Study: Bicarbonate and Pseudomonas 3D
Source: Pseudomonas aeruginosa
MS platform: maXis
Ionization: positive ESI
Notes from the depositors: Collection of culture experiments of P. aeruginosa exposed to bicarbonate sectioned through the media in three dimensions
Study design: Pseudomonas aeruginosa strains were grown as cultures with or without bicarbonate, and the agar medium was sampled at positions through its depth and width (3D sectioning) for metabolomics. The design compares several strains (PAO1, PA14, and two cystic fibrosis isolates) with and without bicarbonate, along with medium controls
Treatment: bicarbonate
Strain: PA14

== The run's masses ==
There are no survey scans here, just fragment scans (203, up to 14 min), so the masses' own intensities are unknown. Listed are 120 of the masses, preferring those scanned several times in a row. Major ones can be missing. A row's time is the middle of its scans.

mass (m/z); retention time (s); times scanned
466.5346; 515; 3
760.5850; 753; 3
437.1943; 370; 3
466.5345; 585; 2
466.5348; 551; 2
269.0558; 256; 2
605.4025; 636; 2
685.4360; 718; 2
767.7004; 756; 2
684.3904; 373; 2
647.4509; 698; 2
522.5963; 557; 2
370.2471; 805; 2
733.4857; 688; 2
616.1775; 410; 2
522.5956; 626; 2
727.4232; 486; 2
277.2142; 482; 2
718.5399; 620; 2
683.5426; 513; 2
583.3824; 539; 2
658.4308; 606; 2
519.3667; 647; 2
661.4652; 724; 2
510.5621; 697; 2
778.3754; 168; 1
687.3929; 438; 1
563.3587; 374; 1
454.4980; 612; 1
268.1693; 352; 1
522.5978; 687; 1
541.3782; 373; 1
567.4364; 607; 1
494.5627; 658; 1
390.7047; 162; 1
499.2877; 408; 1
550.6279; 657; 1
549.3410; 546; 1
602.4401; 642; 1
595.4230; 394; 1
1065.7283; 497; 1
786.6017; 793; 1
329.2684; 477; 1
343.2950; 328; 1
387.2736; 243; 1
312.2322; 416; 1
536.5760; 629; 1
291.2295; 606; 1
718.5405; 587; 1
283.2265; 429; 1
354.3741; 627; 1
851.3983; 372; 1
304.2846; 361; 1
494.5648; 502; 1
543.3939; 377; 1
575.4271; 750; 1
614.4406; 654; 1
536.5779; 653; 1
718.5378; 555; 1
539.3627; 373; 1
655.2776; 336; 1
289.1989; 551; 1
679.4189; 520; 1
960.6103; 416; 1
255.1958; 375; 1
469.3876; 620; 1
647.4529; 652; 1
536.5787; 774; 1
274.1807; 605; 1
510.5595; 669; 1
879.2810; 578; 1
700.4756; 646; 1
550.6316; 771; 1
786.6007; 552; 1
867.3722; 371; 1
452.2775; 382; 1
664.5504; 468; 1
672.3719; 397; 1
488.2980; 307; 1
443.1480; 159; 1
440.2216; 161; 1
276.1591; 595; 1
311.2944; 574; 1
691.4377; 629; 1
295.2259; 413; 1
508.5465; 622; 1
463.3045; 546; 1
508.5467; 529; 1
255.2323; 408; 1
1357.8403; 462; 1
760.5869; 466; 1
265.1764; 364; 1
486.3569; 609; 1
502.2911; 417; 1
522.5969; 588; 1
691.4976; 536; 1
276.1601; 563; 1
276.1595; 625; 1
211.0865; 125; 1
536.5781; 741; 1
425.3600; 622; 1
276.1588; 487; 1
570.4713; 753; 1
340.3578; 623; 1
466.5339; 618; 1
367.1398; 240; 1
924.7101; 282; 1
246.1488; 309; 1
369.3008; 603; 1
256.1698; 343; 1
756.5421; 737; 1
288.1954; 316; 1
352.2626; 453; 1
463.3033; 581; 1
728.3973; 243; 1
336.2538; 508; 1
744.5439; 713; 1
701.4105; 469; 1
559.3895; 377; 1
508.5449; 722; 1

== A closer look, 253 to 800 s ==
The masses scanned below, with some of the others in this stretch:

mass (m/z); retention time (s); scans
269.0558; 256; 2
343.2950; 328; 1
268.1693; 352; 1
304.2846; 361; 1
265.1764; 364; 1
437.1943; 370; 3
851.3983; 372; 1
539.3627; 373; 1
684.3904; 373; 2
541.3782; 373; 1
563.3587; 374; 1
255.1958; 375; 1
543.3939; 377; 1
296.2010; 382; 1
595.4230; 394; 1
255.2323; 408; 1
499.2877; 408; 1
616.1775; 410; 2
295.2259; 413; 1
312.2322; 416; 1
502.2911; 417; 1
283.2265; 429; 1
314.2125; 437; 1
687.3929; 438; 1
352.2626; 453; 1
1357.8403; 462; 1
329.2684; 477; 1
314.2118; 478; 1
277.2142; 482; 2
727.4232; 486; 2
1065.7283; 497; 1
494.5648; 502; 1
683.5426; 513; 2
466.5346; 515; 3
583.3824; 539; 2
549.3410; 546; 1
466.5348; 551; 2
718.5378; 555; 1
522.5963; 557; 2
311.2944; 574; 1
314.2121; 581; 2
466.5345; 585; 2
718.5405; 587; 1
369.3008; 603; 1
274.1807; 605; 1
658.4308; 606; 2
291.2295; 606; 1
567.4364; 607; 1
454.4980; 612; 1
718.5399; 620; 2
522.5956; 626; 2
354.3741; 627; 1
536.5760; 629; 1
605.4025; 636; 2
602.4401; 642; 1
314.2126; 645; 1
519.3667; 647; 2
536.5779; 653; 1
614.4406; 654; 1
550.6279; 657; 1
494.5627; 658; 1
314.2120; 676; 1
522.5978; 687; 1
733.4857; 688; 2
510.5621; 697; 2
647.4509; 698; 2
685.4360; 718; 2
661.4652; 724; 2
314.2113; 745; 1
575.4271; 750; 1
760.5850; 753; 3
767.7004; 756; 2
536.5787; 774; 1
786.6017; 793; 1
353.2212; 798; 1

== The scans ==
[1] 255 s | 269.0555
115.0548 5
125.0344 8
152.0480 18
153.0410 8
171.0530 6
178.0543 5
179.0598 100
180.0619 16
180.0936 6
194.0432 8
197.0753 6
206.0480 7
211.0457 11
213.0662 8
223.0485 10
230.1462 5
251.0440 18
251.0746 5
C14H9N2O4+; most likely C14H8N2O4 as [M+H]+. No structure assigned. (p = 0.86).
Peak formulas, by exact mass: 152.0480 C11H6N+; 179.0598 C12H7N2+; 213.0662 C12H9N2O2+; 223.0485 C13H7N2O2+
Ranked candidates for C14H8N2O4 [M+H]+: Phenazine-1,6-dicarboxylic acid, O=C(O)c1cccc2nc3c(C(=O)O)cccc3nc12 15%; phenazine-1,8-dicarboxylic acid, O=C(O)c1ccc2nc3cccc(C(=O)O)c3nc2c1 9%; phenazine-1,7-dicarboxylic acid, O=C(O)c1ccc2nc3c(C(=O)O)cccc3nc2c1 9%; not listed 67%

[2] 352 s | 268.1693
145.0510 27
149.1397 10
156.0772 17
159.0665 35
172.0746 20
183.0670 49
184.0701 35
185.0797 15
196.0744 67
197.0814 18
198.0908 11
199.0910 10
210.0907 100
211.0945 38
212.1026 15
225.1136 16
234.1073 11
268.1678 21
Formula candidates: C18H22NO+, score 0.92. If right, neutral C18H21NO, [M+H]+. If C18H22NO+: assigned product ions: 210.0907 C14H12NO+, 198.0908 C13H12NO+, 196.0744 C13H10NO+, 172.0746 C11H10NO+. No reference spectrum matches.

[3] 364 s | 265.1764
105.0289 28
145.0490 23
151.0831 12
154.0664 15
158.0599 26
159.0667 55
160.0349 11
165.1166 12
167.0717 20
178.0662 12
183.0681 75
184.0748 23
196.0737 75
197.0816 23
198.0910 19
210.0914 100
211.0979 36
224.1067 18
Formula: undetermined. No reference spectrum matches.

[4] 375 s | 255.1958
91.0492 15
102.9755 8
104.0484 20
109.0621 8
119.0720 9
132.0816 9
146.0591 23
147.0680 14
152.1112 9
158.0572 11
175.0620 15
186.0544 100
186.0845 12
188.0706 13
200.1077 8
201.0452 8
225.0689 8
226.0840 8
Ion formula probably C15H27O3+. This scan alone may not settle the call. Much of the strong signal is not assigned to this ion.

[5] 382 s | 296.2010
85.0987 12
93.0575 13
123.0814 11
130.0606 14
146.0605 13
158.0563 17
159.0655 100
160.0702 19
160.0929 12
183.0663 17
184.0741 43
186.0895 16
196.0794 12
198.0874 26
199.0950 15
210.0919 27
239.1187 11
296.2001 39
Low-mass fragments fit 123.0814 C8H11O+. Formula: undetermined. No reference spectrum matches.

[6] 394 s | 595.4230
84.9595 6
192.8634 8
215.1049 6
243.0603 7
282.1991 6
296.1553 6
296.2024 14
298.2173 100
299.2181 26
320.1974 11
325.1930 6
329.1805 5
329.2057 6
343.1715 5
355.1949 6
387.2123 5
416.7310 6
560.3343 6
Ion formula probably C40H55N2O2+. This scan alone may not settle the call. (p = 0.77).
Peak formulas, by exact mass: 215.1049 C14H15O2+; 296.2024 C20H26NO+; 298.2173 C20H28NO+

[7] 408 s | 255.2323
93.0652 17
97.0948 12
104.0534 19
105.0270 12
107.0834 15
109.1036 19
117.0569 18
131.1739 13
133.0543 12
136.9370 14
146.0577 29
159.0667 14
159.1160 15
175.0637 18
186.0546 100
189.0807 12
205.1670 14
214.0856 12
Ion formula probably C16H31O2+. Much of the strong signal is not assigned to this ion.

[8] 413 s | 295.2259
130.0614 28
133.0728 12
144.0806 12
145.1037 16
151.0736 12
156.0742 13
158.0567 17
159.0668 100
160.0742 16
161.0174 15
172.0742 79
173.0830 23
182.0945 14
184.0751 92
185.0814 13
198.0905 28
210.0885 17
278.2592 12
Formula: undetermined. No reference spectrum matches.

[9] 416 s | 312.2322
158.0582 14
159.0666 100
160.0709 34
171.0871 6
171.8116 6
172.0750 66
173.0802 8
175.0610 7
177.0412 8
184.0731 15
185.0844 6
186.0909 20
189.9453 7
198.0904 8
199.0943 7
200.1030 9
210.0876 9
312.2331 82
C21H30NO+; most likely C21H29NO as [M+H]+. No structure assigned. This scan alone may not settle the call. (p = 0.79).
Peak formulas, by exact mass: 159.0666 C10H9NO+•; 172.0750 C11H10NO+; 186.0909 C12H12NO+; 198.0904 C13H12NO+; 312.2331 C21H30NO+ precursor

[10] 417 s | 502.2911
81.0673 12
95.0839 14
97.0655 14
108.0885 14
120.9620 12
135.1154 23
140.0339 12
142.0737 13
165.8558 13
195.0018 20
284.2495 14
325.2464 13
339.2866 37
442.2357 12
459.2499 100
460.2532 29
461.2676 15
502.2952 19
Probably LPE 18:1, C23H46NO7P, as [M+Na]+. (p = 0.73).
Peak formulas, by exact mass: 97.0655 C6H9O+; 140.0339 C6H6NO3+; 195.0018 C3H9NaO6P+; 442.2357 C20H38NNaO6P+; 459.2499 C21H41NaO7P+; 461.2676 C23H42O7P+; 502.2952 C23H46NNaO7P+ precursor

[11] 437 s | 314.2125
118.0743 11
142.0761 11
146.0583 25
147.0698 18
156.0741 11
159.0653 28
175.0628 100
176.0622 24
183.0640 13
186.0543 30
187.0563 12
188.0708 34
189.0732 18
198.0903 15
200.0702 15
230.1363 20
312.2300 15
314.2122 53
C20H28NO2+; most likely C20H27NO2 as [M+H]+. No structure assigned.

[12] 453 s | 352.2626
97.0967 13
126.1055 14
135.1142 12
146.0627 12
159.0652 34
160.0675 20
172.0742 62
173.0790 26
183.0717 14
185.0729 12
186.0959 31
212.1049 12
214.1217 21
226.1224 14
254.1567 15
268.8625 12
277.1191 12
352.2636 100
Ion formula probably C24H34NO+. Much of the strong signal is not assigned to this ion.

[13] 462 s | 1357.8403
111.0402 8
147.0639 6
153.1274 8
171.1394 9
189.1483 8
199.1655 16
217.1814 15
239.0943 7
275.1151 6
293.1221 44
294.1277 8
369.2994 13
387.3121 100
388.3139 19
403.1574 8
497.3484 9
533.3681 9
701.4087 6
Ion formula probably C68H125O26+. (p = 0.75).
Peak formulas, by exact mass: 147.0639 C6H11O4+; 153.1274 C10H17O+; 189.1483 C10H21O3+; 293.1221 C12H21O8+; 369.2994 C22H41O4+; 387.3121 C22H43O5+; 403.1574 C18H27O10+; 497.3484 C28H49O7+
Ranked candidates for C34H62O13 [2M+H]+: CCCCCCCCCC(CC(=O)OC(CCCCCCC)CC(=O)O)OC1OC(C)C(O)C(O)C1OC1OC(C)C(O)C(O)C1O 10%; CCCCCCCCCC(CC(=O)O)OC(=O)CC(CCCCCCC)OC1OC(C)C(O)C(O)C1OC1OC(C)C(O)C(O)C1O 7%; not listed 83%

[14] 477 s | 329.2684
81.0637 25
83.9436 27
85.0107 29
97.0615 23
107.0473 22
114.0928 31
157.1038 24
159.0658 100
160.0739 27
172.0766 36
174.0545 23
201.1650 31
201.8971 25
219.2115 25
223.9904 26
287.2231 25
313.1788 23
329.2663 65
Formula: undetermined. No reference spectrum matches.

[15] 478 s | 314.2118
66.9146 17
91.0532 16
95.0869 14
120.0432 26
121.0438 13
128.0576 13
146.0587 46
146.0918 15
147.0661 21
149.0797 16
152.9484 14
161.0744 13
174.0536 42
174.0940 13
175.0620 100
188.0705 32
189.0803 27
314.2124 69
Ion formula C20H28NO2+; adduct and structure open. Much of the strong signal is not assigned to this ion.

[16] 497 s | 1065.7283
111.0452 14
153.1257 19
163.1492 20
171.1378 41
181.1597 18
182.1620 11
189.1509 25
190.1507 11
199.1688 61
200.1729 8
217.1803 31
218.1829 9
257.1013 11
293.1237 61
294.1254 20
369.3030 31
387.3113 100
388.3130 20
Tentatively CCCCCCCCCC(CC(=O)OC(CCCCCCC)CC(=O)O)OC1OC(C)C(O)C(O)C1O or a related isomer (C28H52O9, [2M+H]+). Another ion of the same compound would help confirm this. (p = 0.52).
Peak formulas, by exact mass: 171.1378 C10H19O2+; 181.1597 C12H21O+; 199.1688 C12H23O2+; 217.1803 C12H25O3+; 257.1013 C12H17O6+; 293.1237 C12H21O8+; 387.3113 C22H43O5+

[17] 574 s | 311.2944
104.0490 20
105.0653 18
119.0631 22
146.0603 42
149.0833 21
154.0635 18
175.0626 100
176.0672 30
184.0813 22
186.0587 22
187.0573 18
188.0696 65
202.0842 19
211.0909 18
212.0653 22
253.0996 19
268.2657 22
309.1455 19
Low-mass fragments fit 105.0653 C3H9N2O2+, 104.0490 C7H6N+. Formula: undetermined. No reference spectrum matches.

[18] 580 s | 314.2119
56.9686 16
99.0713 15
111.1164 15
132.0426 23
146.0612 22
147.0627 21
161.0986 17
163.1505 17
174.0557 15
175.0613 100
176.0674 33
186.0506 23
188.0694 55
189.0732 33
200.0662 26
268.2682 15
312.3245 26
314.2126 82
Ion formula C20H28NO2+; adduct and structure open. Much of the strong signal is not assigned to this ion.

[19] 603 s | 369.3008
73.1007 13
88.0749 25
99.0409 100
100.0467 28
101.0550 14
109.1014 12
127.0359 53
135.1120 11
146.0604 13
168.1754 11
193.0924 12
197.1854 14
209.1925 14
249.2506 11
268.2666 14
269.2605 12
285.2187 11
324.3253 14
Ion formula probably C22H41O4+. Much of the strong signal is not assigned to this ion.

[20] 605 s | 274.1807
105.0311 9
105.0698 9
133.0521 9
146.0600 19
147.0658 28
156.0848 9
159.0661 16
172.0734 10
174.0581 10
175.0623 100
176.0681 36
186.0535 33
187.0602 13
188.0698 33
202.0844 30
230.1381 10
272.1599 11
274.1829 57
Low-mass fragments fit 105.0698 C8H9+. Formula: undetermined. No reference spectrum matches.

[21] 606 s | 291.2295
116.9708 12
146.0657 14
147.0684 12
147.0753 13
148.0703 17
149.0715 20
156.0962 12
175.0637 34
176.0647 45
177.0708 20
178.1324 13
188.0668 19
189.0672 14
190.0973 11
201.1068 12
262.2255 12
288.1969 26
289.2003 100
Formula: undetermined. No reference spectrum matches.

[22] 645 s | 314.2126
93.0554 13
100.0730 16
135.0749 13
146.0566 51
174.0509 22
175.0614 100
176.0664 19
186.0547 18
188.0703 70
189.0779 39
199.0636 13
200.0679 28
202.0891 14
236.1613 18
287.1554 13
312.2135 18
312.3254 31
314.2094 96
C20H28NO2+; most likely C20H27NO2 as [M+H]+. No structure assigned. Much of the strong signal is not assigned to this ion.

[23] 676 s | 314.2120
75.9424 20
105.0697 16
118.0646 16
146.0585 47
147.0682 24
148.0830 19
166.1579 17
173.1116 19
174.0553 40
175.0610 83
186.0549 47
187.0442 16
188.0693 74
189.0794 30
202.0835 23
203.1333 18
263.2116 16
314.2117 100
Ion formula C20H28NO2+; adduct and structure open. Much of the strong signal is not assigned to this ion.

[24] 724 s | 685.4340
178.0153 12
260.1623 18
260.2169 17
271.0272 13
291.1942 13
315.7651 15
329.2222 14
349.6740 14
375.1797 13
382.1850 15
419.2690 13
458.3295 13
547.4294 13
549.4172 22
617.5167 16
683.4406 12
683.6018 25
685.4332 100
Ion formula C42H63NaO4P+; adduct and structure open. Another ion of the same compound would help confirm this.

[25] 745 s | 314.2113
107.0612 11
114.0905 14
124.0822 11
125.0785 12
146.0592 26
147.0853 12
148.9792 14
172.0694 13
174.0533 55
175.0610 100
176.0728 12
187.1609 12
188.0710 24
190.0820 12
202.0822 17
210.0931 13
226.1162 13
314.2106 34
C20H28NO2+; most likely C20H27NO2 as [M+H]+. No structure assigned. Much of the strong signal is not assigned to this ion.

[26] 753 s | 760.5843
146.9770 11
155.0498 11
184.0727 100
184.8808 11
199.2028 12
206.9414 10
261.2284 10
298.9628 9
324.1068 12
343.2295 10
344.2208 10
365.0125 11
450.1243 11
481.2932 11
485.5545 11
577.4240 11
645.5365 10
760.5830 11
Probably PC 34:1, C42H82NO8P, as [M+H]+. (p = 0.74).
Peak formulas, by exact mass: 155.0498 C11H7O+; 184.0727 C5H15NO4P+; 481.2932 C23H46O8P+; 577.4240 C31H62O7P+; 645.5365 C41H74O3P+; 760.5830 C42H83NO8P+ precursor

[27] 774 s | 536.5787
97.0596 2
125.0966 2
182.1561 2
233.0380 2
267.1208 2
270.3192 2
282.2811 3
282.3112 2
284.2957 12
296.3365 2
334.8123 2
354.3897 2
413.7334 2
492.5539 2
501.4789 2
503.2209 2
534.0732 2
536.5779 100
Ion formula probably C36H74NO+.

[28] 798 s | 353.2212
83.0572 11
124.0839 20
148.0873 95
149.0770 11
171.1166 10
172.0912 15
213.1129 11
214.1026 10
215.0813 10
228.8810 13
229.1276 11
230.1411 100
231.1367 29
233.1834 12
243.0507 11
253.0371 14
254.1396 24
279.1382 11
Low-mass fragments fit 171.1166 C13H15+. Formula candidates: C22H29N2O2+, score 0.26. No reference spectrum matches.

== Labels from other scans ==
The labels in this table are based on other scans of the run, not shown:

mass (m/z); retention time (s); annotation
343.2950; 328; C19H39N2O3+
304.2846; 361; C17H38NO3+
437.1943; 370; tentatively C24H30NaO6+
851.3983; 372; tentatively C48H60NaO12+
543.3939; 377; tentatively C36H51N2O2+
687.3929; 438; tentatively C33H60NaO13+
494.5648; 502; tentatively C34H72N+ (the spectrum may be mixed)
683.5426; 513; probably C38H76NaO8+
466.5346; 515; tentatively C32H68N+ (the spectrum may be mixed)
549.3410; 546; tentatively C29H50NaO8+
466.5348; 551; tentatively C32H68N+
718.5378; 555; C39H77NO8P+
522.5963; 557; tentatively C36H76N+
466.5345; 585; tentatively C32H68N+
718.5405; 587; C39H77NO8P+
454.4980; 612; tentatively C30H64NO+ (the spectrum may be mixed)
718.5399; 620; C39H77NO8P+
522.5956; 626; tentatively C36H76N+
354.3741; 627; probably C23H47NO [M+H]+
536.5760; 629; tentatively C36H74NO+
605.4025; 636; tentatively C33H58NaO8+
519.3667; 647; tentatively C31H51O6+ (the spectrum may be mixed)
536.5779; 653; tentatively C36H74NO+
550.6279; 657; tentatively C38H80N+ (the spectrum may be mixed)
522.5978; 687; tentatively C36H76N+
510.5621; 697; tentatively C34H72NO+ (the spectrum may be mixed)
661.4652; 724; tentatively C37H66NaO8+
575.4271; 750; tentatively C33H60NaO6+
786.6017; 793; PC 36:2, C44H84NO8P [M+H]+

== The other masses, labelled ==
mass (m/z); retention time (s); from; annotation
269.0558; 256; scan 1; probably C14H8N2O4 [M+H]+
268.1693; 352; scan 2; unlabelled
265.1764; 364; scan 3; unlabelled
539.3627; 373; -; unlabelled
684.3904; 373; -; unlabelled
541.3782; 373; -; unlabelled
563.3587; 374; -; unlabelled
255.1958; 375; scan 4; tentatively C15H27O3+ (the spectrum may be mixed)
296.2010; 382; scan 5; unlabelled
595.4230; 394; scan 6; tentatively C40H55N2O2+
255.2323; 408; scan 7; tentatively C16H31O2+ (the spectrum may be mixed)
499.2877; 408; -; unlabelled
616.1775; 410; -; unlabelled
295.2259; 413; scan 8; unlabelled
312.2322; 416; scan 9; probably C21H29NO [M+H]+
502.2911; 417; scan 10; likely LPE 18:1, C23H46NO7P [M+Na]+
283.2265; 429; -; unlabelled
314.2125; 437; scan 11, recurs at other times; probably C20H27NO2 [M+H]+ (perhaps background, or a peak's tail)
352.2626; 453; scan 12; tentatively C24H34NO+ (the spectrum may be mixed)
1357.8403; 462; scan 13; tentatively C68H125O26+
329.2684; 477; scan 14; unlabelled
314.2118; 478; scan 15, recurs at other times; probably C20H28NO2+ (the spectrum may be mixed) (perhaps background, or a peak's tail)
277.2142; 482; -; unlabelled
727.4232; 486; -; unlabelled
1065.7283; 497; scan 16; tentatively CCCCCCCCCC(CC(=O)OC(CCCCCCC)CC(=O)O)OC1OC(C)C(O)C(O)C1O or an isomer, C28H52O9 [2M+H]+
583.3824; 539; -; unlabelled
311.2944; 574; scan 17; unlabelled
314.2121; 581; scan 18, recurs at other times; probably C20H28NO2+ (the spectrum may be mixed) (perhaps background, or a peak's tail)
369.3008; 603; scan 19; tentatively C22H41O4+ (the spectrum may be mixed)
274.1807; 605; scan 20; unlabelled
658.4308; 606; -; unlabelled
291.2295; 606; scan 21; unlabelled
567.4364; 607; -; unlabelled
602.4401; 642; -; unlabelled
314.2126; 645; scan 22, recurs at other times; probably C20H27NO2 [M+H]+ (the spectrum may be mixed) (perhaps background, or a peak's tail)
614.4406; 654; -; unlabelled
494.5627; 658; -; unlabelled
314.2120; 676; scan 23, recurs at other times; probably C20H28NO2+ (the spectrum may be mixed) (perhaps background, or a peak's tail)
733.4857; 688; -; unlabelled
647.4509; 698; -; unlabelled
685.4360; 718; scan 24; probably C42H63NaO4P+
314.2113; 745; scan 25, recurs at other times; probably C20H27NO2 [M+H]+ (the spectrum may be mixed) (perhaps background, or a peak's tail)
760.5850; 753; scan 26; likely PC 34:1, C42H82NO8P [M+H]+
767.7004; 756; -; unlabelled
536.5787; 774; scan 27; tentatively C36H74NO+
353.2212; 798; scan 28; unlabelled